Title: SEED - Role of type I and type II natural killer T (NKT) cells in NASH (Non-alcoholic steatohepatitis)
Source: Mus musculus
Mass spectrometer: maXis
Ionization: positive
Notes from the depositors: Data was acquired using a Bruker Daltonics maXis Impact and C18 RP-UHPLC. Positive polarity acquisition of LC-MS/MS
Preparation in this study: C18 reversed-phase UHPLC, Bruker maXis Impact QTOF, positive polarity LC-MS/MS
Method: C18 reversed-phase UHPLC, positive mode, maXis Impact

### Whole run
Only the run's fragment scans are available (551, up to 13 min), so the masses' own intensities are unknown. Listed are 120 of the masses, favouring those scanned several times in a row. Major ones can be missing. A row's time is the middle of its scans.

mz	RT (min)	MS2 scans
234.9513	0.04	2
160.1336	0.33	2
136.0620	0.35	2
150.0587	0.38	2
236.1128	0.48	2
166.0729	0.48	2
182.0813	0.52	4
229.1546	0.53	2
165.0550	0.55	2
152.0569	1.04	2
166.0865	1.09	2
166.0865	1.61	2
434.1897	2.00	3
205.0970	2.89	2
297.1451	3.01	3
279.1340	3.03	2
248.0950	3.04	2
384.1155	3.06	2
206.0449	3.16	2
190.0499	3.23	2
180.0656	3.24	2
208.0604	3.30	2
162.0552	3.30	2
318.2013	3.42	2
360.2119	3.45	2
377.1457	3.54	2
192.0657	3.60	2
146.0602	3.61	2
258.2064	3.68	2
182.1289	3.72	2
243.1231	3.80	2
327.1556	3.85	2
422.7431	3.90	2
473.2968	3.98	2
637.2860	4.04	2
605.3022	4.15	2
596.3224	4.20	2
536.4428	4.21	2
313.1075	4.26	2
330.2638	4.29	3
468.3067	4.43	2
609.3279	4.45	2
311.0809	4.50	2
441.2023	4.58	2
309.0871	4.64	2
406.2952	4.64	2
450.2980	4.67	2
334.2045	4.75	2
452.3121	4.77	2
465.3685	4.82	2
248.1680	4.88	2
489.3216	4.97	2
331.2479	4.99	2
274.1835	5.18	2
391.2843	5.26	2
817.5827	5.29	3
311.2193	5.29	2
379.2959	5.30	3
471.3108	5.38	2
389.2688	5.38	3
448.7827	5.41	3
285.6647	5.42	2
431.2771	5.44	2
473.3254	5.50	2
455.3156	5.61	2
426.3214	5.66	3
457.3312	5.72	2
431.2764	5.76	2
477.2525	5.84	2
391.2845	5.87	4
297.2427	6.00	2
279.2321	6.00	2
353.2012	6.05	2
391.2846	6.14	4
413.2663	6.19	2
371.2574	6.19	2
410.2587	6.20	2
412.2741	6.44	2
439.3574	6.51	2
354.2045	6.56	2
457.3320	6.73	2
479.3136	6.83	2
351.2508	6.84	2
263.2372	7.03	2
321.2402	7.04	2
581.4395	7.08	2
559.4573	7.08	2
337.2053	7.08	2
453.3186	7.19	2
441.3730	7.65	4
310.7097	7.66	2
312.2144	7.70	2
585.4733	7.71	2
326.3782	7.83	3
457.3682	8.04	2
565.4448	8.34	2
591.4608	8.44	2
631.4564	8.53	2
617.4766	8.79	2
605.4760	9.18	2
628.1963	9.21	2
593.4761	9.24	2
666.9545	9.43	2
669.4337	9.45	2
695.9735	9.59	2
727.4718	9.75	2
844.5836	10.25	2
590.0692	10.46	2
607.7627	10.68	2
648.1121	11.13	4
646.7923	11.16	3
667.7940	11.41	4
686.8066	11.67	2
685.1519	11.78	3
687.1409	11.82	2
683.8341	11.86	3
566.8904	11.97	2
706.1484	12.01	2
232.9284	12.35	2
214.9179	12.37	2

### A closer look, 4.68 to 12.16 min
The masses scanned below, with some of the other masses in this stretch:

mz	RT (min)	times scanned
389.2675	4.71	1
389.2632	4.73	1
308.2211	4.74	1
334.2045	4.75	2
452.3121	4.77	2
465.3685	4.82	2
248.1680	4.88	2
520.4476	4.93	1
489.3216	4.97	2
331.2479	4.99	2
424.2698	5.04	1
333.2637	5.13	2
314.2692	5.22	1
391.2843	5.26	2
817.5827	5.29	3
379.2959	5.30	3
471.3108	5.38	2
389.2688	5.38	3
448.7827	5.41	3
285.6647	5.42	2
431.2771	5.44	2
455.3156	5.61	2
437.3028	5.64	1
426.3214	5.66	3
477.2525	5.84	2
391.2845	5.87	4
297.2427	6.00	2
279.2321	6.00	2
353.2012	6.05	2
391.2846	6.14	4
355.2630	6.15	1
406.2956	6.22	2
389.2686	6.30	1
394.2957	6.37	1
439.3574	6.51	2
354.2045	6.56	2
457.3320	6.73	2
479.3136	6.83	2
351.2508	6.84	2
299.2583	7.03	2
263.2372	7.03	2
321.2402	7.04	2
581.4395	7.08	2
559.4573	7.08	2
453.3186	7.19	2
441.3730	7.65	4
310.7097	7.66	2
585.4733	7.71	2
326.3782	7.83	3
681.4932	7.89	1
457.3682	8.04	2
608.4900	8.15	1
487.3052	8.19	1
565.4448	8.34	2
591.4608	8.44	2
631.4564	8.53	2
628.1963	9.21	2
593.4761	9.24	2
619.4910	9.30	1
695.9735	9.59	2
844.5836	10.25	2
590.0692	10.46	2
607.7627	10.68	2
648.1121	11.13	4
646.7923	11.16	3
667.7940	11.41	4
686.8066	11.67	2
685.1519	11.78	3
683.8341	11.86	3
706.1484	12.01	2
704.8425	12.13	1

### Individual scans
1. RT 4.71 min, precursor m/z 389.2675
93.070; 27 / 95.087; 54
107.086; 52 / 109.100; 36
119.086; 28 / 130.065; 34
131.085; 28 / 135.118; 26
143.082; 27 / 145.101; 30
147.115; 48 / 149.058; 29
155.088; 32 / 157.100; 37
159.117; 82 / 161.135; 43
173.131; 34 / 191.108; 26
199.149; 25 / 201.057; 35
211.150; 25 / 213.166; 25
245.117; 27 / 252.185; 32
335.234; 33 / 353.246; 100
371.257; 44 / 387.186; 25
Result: Precursor loses H2O to 371.257, 2 H2O to 353.246. Fragments with one fitting formula: 159.117 C12H15+, 145.101 C11H13+, 143.082 C6H11N2O2+, 131.085 C10H11+, 130.065 C9H8N+, 119.086 C9H11+, 93.070 C7H9+.

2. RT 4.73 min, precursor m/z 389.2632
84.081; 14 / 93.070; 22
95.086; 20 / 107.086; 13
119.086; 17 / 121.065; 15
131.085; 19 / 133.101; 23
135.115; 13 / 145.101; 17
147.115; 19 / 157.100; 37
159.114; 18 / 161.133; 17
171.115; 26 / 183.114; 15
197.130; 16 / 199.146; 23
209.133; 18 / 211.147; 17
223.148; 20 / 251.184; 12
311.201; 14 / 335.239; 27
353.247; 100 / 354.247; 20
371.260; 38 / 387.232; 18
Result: Fragments with one fitting formula: 161.133 C12H17+, 145.101 C11H13+, 121.065 C8H9O+, 119.086 C9H11+, 107.086 C8H11+, 93.070 C7H9+, 84.081 C5H10N+.

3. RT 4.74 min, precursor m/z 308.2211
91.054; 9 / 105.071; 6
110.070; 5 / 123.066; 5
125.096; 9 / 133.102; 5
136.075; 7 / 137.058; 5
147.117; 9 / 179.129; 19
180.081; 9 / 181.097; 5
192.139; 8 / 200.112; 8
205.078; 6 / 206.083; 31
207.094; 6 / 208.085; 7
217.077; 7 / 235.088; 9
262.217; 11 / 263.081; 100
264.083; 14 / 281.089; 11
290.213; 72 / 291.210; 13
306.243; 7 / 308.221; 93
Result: Likely formula C18H29NO3 ([M+H]+, ion C18H30NO3+).

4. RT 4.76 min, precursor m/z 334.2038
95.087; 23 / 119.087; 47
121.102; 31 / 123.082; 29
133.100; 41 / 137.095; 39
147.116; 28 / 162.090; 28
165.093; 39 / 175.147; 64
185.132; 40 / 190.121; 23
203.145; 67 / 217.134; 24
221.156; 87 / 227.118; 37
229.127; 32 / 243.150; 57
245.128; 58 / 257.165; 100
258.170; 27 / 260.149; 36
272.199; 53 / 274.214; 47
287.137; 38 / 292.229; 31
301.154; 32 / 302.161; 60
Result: Unknown.

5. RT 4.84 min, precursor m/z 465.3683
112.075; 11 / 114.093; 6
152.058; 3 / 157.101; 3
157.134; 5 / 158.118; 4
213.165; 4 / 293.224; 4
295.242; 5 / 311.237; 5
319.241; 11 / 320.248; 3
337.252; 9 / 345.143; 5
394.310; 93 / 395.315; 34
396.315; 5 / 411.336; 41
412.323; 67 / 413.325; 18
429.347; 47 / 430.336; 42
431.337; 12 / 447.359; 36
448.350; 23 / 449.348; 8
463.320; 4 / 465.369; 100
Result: 1,3-diaminopropane-CA, CC(CCC(=O)NCCCN)C1CCC2C3C(O)CC4CC(O)CCC4(C)C3CC(O)C12C or a close isomer (C27H48N2O4, [M+H]+). Confidence 0.93. Likely class: Steroids and steroid derivatives.
Possible structures for C27H48N2O4 [M+H]+ (probability):
  1,3-diaminopropane-CA, CC(CCC(=O)NCCCN)C1CCC2C3C(O)CC4CC(O)CCC4(C)C3CC(O)C12C: 0.36
  CC(CCC(=O)NCCCN)C1CCC2C3C(O)C(O)C4CC(O)CCC4(C)C3CCC12C (in silico): 0.03
  none of these: 0.61
Peak assignments:
  112.075 = C6H10NO+
  157.134 = C8H17N2O+
  158.118 = C8H16NO2+
  213.165 = C16H21+
  337.252 = C24H33O+
  394.310 = C24H42O4+•
  411.336 = C27H43N2O+ loss of 3 H2O
  412.323 = C27H42NO2+ loss of 2 H2O + NH3
  429.347 = C27H45N2O2+ loss of 2 H2O
  447.359 = C27H47N2O3+ loss of H2O
  465.369 = C27H49N2O4+ precursor

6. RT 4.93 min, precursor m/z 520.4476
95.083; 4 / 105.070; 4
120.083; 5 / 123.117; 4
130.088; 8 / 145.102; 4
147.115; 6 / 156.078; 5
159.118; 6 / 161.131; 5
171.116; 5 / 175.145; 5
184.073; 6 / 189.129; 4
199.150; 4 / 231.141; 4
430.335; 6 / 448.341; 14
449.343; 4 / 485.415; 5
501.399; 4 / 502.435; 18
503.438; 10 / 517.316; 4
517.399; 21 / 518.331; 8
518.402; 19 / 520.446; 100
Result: Fragments with one fitting formula: 145.102 C11H13+, 123.117 C9H15+, 105.070 C8H9+.

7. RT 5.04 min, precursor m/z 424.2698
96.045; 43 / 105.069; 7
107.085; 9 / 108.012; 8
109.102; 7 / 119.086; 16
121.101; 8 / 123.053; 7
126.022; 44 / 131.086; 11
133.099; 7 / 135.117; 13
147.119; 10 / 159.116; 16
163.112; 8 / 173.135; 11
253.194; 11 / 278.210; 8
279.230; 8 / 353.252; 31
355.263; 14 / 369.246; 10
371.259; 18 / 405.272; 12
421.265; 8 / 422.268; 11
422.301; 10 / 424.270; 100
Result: Best ion formula, uncertain: C23H38NO6+.

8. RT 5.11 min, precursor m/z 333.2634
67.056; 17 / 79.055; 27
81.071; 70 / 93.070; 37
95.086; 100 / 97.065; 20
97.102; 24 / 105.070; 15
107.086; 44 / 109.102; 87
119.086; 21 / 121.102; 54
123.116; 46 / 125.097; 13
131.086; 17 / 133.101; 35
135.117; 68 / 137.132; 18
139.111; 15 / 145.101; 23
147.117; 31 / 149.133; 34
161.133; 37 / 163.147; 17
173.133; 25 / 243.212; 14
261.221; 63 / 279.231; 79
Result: Likely formula C18H36O5 ([M+H]+, ion C18H37O5+). Confidence 0.98. Likely class: Fatty Acyls.
Peak assignments:
  81.071 = C6H9+
  93.070 = C7H9+
  95.086 = C7H11+
  97.065 = C6H9O+
  97.102 = C7H13+
  105.070 = C8H9+
  107.086 = C8H11+
  109.102 = C8H13+
  119.086 = C9H11+
  121.102 = C9H13+
  123.116 = C9H15+
  125.097 = C8H13O+
  131.086 = C10H11+
  133.101 = C10H13+
  135.117 = C10H15+
  137.132 = C10H17+
  139.111 = C9H15O+
  145.101 = C11H13+
  147.117 = C11H15+
  149.133 = C11H17+
  161.133 = C12H17+
  173.133 = C13H17+
  243.212 = C18H27+
  261.221 = C18H29O+

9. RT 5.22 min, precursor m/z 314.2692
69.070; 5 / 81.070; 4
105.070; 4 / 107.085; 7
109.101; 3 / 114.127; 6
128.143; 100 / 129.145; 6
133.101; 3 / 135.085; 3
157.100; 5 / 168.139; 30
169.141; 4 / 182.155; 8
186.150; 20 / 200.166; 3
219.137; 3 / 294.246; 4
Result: The ion is C18H36NO3+. Confidence 0.99.
Peak assignments:
  69.070 = C5H9+
  105.070 = C8H9+
  107.085 = C8H11+
  114.127 = C7H16N+
  128.143 = C8H18N+
  168.139 = C10H18NO+
  182.155 = C11H20NO+

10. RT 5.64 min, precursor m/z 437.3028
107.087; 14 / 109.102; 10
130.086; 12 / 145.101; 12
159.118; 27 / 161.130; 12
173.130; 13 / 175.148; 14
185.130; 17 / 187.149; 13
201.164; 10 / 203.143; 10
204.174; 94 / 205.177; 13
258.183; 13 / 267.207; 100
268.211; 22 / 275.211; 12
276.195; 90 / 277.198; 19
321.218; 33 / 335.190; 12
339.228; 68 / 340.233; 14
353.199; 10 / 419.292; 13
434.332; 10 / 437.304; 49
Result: Best ion formula, uncertain: C24H41N2O5+. Confidence 0.64.
Peak assignments:
  107.087 = C8H11+
  109.102 = C8H13+
  130.086 = C6H12NO2+
  145.101 = C11H13+
  159.118 = C12H15+
  175.148 = C13H19+
  187.149 = C14H19+
  201.164 = C15H21+
  203.143 = C14H19O+
  204.174 = C14H22N+
  267.207 = C15H27N2O2+
  276.195 = C17H26NO2+
  321.218 = C18H29N2O3+
  339.228 = C18H31N2O4+ loss of C6H10O
  419.292 = C24H39N2O4+ loss of H2O
  437.304 = C24H41N2O5+ precursor

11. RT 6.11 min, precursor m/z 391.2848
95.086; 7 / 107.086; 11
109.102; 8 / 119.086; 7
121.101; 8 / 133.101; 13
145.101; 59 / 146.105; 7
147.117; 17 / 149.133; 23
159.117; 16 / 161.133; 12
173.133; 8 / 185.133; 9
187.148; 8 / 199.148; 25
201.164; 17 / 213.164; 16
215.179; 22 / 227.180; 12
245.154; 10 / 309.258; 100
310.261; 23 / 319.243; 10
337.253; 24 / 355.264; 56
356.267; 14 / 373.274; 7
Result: [M+H]+, C24H38O4, CC(CCC(=O)O)C1CCC2C3CCC4CC(O)CCC4(C)C3CC(=O)C12C, 12-Ketolithocholic acid [level 2]. (Lipids and lipid-like molecules > Steroids and steroid derivatives).
Peak assignments:
  95.086 = C7H11+
  107.086 = C8H11+
  109.102 = C8H13+
  119.086 = C9H11+
  121.101 = C9H13+
  133.101 = C10H13+
  145.101 = C11H13+
  147.117 = C11H15+
  149.133 = C11H17+
  159.117 = C12H15+
  161.133 = C12H17+
  173.133 = C13H17+
  185.133 = C14H17+
  187.148 = C14H19+
  199.148 = C15H19+
  201.164 = C15H21+
  213.164 = C16H21+
  215.179 = C16H23+
  227.180 = C17H23+
  245.154 = C16H21O2+
  309.258 = C23H33+
  319.243 = C24H31+
  337.253 = C24H33O+ loss of 3 H2O
  355.264 = C24H35O2+ loss of 2 H2O
  373.274 = C24H37O3+ loss of H2O

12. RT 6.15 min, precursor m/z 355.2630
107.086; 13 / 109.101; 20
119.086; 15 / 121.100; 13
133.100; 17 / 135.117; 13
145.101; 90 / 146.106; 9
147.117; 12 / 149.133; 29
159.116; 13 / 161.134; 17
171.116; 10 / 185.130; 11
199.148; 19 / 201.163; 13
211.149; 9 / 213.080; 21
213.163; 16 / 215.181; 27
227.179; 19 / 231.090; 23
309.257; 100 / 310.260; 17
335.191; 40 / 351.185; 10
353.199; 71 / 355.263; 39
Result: Appears at about the same time as scan 11, and together they fit one molecule, C24H38O4, as [M+H]+ there and [M+H-2H2O]+ here. So this ion is probably C24H35O2+.

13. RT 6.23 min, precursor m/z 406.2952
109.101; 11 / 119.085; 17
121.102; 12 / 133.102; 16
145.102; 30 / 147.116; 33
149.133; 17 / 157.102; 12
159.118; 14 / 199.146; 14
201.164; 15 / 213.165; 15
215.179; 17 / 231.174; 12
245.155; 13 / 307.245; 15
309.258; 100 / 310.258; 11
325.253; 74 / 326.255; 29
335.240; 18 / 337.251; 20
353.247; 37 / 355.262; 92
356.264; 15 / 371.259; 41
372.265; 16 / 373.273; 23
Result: Likely formula C24H36O4 ([M+NH4]+, ion C24H40NO4+). Confidence 0.86. Likely class: Steroids and steroid derivatives.
Possible structures (probability):
  3,12-Diketocholanic acid, CC(CCC(=O)O)C1CCC2C3CCC4CC(=O)CCC4(C)C3CC(=O)C12C as [M+NH4]+: 0.49
  CC(CCC(N)=O)C1CCC2C3C(O)CC4CC(O)CCC4(C)C3CC(=O)C12C as [M+H]+: 0.04
  7,12-Dioxo-5beta-cholan-24-oic acid, CC(CCC(=O)O)C1CCC2C3C(=O)CC4CCCCC4(C)C3CC(=O)C12C as [M+NH4]+: 0.03
  none of these: 0.44
Peak assignments:
  109.101 = C8H13+
  119.085 = C9H11+
  121.102 = C9H13+
  133.102 = C10H13+
  145.102 = C11H13+
  147.116 = C11H15+
  149.133 = C11H17+
  157.102 = C12H13+
  159.118 = C12H15+
  201.164 = C15H21+
  213.165 = C16H21+
  215.179 = C16H23+
  245.155 = C16H21O2+
  309.258 = C23H33+
  325.253 = C23H33O+
  353.247 = C24H33O2+ loss of 2 H2O + NH3
  371.259 = C24H35O3+ loss of H2O + NH3
  372.265 = C24H36O3+•

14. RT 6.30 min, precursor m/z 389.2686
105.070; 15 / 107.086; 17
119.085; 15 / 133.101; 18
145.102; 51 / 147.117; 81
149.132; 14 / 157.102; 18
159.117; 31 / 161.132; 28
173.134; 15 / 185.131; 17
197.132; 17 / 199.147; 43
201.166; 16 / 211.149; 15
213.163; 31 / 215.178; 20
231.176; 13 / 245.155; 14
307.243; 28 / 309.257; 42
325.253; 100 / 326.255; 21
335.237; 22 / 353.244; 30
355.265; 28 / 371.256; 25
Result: Comes out with scan 13, and the two masses fit one molecule, C24H36O4, as [M+NH4]+ there and [M+H]+ here. [M+H]+ of C24H36O4; best candidate, uncertain: 3,12-Diketocholanic acid, CC(CCC(=O)O)C1CCC2C3CCC4CC(=O)CCC4(C)C3CC(=O)C12C. Confidence 0.67. Likely class: Steroids and steroid derivatives.
Possible structures for C24H36O4 [M+H]+ (probability):
  3,12-Diketocholanic acid, CC(CCC(=O)O)C1CCC2C3CCC4CC(=O)CCC4(C)C3CC(=O)C12C: 0.67
  7,12-Dioxo-5beta-cholan-24-oic acid, CC(CCC(=O)O)C1CCC2C3C(=O)CC4CCCCC4(C)C3CC(=O)C12C: 0.03
  none of these: 0.30
Peak assignments:
  105.070 = C8H9+
  107.086 = C8H11+
  119.085 = C9H11+
  133.101 = C10H13+
  145.102 = C11H13+
  147.117 = C11H15+
  149.132 = C11H17+
  157.102 = C12H13+
  159.117 = C12H15+
  161.132 = C12H17+
  173.134 = C13H17+
  197.132 = C15H17+
  211.149 = C16H19+
  307.243 = C23H31+
  325.253 = C23H33O+ loss of CH2O2 + H2O
  335.237 = C24H31O+ loss of 3 H2O

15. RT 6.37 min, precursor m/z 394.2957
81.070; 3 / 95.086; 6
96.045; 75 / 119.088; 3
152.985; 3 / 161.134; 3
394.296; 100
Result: Tentative formulas, best first: C23H40NO4+ 0.85. If C23H40NO4+: assigned product ions: 96.045 C5H6NO+, 95.086 C7H11+.

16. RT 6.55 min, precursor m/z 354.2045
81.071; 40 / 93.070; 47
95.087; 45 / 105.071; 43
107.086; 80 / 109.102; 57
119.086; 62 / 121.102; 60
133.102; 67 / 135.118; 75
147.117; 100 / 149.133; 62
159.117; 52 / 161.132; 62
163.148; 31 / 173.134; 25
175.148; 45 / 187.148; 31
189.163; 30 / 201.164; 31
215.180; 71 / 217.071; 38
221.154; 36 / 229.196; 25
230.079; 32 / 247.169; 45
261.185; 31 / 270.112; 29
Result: Likely formula C20H29NO3 ([M+Na]+, ion C20H29NNaO3+). This ion alone may not settle the call. Confidence 0.76.
Peak assignments:
  93.070 = C7H9+
  95.087 = C7H11+
  105.071 = C8H9+
  107.086 = C8H11+
  109.102 = C8H13+
  119.086 = C9H11+
  121.102 = C9H13+
  133.102 = C10H13+
  135.118 = C10H15+
  147.117 = C11H15+
  149.133 = C11H17+
  159.117 = C12H15+
  161.132 = C12H17+
  163.148 = C12H19+
  175.148 = C13H19+
  187.148 = C14H19+
  189.163 = C14H21+
  201.164 = C15H21+
  215.180 = C16H23+
  217.071 = C10H12NNaO3+•
  221.154 = C14H21O2+
  229.196 = C17H25+
  230.079 = C11H13NNaO3+
  247.169 = C16H23O2+
  261.185 = C17H25O2+ loss of C3H4NNaO

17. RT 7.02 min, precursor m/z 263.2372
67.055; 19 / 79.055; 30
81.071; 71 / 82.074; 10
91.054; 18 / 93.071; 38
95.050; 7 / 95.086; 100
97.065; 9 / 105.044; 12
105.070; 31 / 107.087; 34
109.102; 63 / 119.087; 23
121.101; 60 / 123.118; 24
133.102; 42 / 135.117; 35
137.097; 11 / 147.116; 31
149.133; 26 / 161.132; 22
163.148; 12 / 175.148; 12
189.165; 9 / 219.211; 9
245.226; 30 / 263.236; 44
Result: The ion is C18H31O+. Confidence 1.00.
Peak assignments:
  79.055 = C6H7+
  81.071 = C6H9+
  91.054 = C7H7+
  93.071 = C7H9+
  95.050 = C6H7O+
  95.086 = C7H11+
  97.065 = C6H9O+
  105.070 = C8H9+
  109.102 = C8H13+
  121.101 = C9H13+
  123.118 = C9H15+
  133.102 = C10H13+
  135.117 = C10H15+
  137.097 = C9H13O+
  147.116 = C11H15+
  149.133 = C11H17+
  161.132 = C12H17+
  163.148 = C12H19+
  175.148 = C13H19+ loss of C5H12O
  219.211 = C16H27+ loss of C2H4O
  263.236 = C18H31O+ precursor

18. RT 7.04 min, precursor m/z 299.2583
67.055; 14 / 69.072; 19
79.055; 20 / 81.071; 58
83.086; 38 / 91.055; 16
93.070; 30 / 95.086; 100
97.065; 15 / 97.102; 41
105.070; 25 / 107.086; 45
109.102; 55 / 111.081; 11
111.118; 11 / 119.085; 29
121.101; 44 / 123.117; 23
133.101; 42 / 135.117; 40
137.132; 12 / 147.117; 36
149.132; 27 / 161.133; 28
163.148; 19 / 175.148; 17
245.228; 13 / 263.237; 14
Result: [M+H]+ of C18H34O3; best candidate, uncertain: 10-Oxooctadecanoic acid, CCCCCCCCC(=O)CCCCCCCCC(=O)O. Confidence 0.62. Likely class: Fatty Acyls.
Possible structures for C18H34O3 [M+H]+ (probability):
  10-Oxooctadecanoic acid, CCCCCCCCC(=O)CCCCCCCCC(=O)O: 0.62
  none of these: 0.38
Peak assignments:
  79.055 = C6H7+
  81.071 = C6H9+
  83.086 = C6H11+
  91.055 = C7H7+
  93.070 = C7H9+
  95.086 = C7H11+
  97.065 = C6H9O+
  97.102 = C7H13+
  105.070 = C8H9+
  107.086 = C8H11+
  109.102 = C8H13+
  111.081 = C7H11O+
  111.118 = C8H15+
  119.085 = C9H11+
  121.101 = C9H13+
  123.117 = C9H15+
  133.101 = C10H13+
  135.117 = C10H15+
  137.132 = C10H17+
  147.117 = C11H15+
  149.132 = C11H17+
  161.133 = C12H17+
  163.148 = C12H19+
  263.237 = C18H31O+ loss of 2 H2O

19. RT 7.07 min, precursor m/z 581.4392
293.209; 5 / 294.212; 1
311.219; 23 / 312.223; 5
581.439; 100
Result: Likely formula C32H62O7 ([M+Na]+, ion C32H62NaO7+). Confidence 0.94.
Peak assignments:
  293.209 = C16H30NaO3+
  311.219 = C16H32NaO4+
  581.439 = C32H62NaO7+ precursor

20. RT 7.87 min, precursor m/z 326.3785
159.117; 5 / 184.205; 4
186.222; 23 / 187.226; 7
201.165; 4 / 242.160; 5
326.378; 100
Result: Didecyl-dimethylammonium, CCCCCCCCCC[N+](C)(C)CCCCCCCCCC or a close isomer (C22H48N, [M]+). Confidence 0.93. Likely class: Organonitrogen compounds.
Peak assignments:
  184.205 = C12H26N+
  186.222 = C12H28N+
  326.378 = C22H48N+ precursor

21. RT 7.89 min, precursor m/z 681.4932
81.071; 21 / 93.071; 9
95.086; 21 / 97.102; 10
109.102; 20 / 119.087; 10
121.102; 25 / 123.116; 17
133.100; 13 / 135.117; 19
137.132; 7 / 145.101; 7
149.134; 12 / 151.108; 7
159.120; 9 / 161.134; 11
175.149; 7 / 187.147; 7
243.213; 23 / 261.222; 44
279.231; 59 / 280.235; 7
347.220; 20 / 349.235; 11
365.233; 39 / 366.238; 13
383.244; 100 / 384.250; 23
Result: Fragments with one fitting formula: 151.108 C5H15N2O3+, 135.117 C10H15+, 121.102 C9H13+, 109.102 C8H13+, 95.086 C7H11+.

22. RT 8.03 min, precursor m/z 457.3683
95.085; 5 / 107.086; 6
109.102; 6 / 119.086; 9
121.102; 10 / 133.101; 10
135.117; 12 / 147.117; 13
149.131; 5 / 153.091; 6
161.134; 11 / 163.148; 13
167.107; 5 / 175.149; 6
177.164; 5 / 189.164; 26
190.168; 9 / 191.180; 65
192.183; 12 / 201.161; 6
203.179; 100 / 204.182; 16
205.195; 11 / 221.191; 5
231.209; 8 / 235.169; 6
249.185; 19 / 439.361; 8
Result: The ion is C30H49O3+. Confidence 1.00. Likely class: Prenol lipids.
Peak assignments:
  95.085 = C7H11+
  107.086 = C8H11+
  109.102 = C8H13+
  119.086 = C9H11+
  121.102 = C9H13+
  133.101 = C10H13+
  135.117 = C10H15+
  147.117 = C11H15+
  153.091 = C9H13O2+
  161.134 = C12H17+
  163.148 = C12H19+
  167.107 = C10H15O2+
  175.149 = C13H19+
  177.164 = C13H21+
  189.164 = C14H21+
  191.180 = C14H23+
  203.179 = C15H23+
  205.195 = C15H25+
  221.191 = C15H25O+
  235.169 = C15H23O2+
  249.185 = C16H25O2+

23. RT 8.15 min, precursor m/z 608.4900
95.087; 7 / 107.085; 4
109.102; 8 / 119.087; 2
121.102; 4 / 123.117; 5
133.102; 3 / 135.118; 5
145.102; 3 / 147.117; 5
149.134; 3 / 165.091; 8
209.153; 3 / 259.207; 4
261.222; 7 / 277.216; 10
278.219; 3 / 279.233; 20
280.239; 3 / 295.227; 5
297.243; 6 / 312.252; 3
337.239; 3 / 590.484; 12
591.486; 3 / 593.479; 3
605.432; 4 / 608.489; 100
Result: Fragments with one fitting formula: 165.091 C10H13O2+, 147.117 C11H15+, 123.117 C9H15+, 121.102 C9H13+, 107.085 C8H11+.

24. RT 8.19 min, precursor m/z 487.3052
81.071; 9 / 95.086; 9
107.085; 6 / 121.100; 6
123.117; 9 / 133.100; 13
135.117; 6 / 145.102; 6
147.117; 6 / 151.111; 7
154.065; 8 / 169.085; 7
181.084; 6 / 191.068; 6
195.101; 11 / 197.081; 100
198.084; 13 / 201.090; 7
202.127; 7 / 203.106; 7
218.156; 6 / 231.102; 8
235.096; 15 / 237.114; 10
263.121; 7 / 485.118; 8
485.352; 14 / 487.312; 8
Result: Best ion formula, uncertain: C29H43O6+. This ion alone may not settle the call. Confidence 0.80.
Peak assignments:
  81.071 = C6H9+
  95.086 = C7H11+
  107.085 = C8H11+
  121.100 = C9H13+
  123.117 = C9H15+
  133.100 = C10H13+
  135.117 = C10H15+
  145.102 = C11H13+
  147.117 = C11H15+
  169.085 = C9H13O3+
  197.081 = C10H13O4+
  203.106 = C13H15O2+
  231.102 = C14H15O3+
  235.096 = C13H15O4+

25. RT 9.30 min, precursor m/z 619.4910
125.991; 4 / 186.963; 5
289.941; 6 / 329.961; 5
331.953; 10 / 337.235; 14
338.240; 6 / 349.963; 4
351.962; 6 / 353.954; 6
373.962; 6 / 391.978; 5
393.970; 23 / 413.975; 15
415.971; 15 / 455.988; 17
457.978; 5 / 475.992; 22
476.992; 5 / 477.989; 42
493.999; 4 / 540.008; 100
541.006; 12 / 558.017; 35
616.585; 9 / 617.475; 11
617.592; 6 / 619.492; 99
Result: Best ion formula, uncertain: C36H68NaO6+. This spectrum alone may not be enough to confirm it. Much of the strong signal is not assigned to this ion.

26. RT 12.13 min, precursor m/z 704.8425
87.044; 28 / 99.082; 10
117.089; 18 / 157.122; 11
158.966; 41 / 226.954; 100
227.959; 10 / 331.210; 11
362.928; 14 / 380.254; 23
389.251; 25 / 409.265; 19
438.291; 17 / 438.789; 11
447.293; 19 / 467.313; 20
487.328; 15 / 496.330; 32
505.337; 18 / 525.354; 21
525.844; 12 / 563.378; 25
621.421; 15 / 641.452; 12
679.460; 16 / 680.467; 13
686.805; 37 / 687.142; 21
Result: Fragments with one fitting formula: 157.122 C9H17O2+, 87.044 C4H7O2+.

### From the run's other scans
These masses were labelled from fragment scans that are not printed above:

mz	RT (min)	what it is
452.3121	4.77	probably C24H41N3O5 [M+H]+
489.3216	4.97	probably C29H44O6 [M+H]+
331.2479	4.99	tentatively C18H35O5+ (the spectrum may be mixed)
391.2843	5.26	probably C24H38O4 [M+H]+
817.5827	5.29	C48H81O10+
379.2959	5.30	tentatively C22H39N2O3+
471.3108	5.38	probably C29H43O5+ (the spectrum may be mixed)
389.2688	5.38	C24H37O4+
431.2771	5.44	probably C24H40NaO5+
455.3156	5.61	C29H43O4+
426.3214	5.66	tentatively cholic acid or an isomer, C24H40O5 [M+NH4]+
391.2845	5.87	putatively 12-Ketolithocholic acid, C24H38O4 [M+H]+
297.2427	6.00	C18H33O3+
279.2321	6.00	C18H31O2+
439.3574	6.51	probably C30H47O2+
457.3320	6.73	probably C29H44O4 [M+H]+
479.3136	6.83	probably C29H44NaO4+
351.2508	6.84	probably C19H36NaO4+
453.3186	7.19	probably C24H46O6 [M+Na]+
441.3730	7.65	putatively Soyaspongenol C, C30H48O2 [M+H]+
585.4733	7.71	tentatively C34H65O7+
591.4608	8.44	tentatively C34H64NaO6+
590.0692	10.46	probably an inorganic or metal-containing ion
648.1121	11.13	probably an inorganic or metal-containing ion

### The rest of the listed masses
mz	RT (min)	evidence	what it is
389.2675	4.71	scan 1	no label
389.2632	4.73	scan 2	no label
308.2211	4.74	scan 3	probably C18H29NO3 [M+H]+
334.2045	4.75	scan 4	no label
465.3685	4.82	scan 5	1,3-diaminopropane-CA or an isomer, C27H48N2O4 [M+H]+
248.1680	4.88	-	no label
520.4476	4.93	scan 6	no label
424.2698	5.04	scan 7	tentatively C23H38NO6+
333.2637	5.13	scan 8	probably C18H36O5 [M+H]+
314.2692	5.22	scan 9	C18H36NO3+
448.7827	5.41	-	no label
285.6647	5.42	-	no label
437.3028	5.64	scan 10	tentatively C24H41N2O5+
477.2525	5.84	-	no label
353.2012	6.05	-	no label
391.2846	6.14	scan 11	putatively 12-Ketolithocholic acid, C24H38O4 [M+H]+
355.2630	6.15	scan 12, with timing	probably [M+H-2H2O]+ of the molecule that gives 391.2846 (putatively 12-Ketolithocholic acid)
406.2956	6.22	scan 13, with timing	probably [M+NH4]+ of the molecule that gives 389.2686 (tentatively 3,12-Diketocholanic acid)
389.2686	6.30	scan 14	tentatively 3,12-Diketocholanic acid, C24H36O4 [M+H]+
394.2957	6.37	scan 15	no label
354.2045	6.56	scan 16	probably C20H29NO3 [M+Na]+
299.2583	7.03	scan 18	tentatively 10-Oxooctadecanoic acid, C18H34O3 [M+H]+
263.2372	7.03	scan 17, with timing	probably [M+H-2H2O]+ of the molecule that gives 299.2583 (tentatively 10-Oxooctadecanoic acid)
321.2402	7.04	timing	probably [M+Na]+ of the molecule that gives 299.2583 (tentatively 10-Oxooctadecanoic acid)
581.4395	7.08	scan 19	probably C32H62O7 [M+Na]+
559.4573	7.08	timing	probably [M+H]+ of the molecule that gives 581.4395 (C32H62O7)
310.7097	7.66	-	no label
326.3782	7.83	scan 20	Didecyl-dimethylammonium or an isomer, C22H48N [M]+, usually a lab contaminant
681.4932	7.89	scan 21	no label
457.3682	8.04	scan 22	C30H49O3+
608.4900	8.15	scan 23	no label
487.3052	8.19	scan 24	tentatively C29H43O6+
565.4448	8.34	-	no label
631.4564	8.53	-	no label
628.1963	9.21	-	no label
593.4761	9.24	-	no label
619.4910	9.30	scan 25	tentatively C36H68NaO6+ (the spectrum may be mixed)
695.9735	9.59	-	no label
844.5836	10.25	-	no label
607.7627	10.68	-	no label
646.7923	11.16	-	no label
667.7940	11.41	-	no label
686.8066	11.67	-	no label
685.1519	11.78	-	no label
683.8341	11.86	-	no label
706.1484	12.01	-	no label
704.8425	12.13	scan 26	no label

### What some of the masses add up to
- At 6.14 min, 2 masses probably come from one molecule, putatively 12-Ketolithocholic acid (C24H38O4): 391.2846 [M+H]+ and 355.2630 [M+H-2H2O]+.
- At 6.30 min, 2 masses probably come from one molecule, tentatively 3,12-Diketocholanic acid (C24H36O4): 389.2686 [M+H]+ and 406.2956 [M+NH4]+.
- At 7.03 min, 3 masses probably come from one molecule, tentatively 10-Oxooctadecanoic acid (C18H34O3): 299.2583 [M+H]+, 321.2402 [M+Na]+ and 263.2372 [M+H-2H2O]+.
- At 7.08 min, 2 masses probably come from one molecule, C32H62O7: 581.4395 [M+Na]+ and 559.4573 [M+H]+.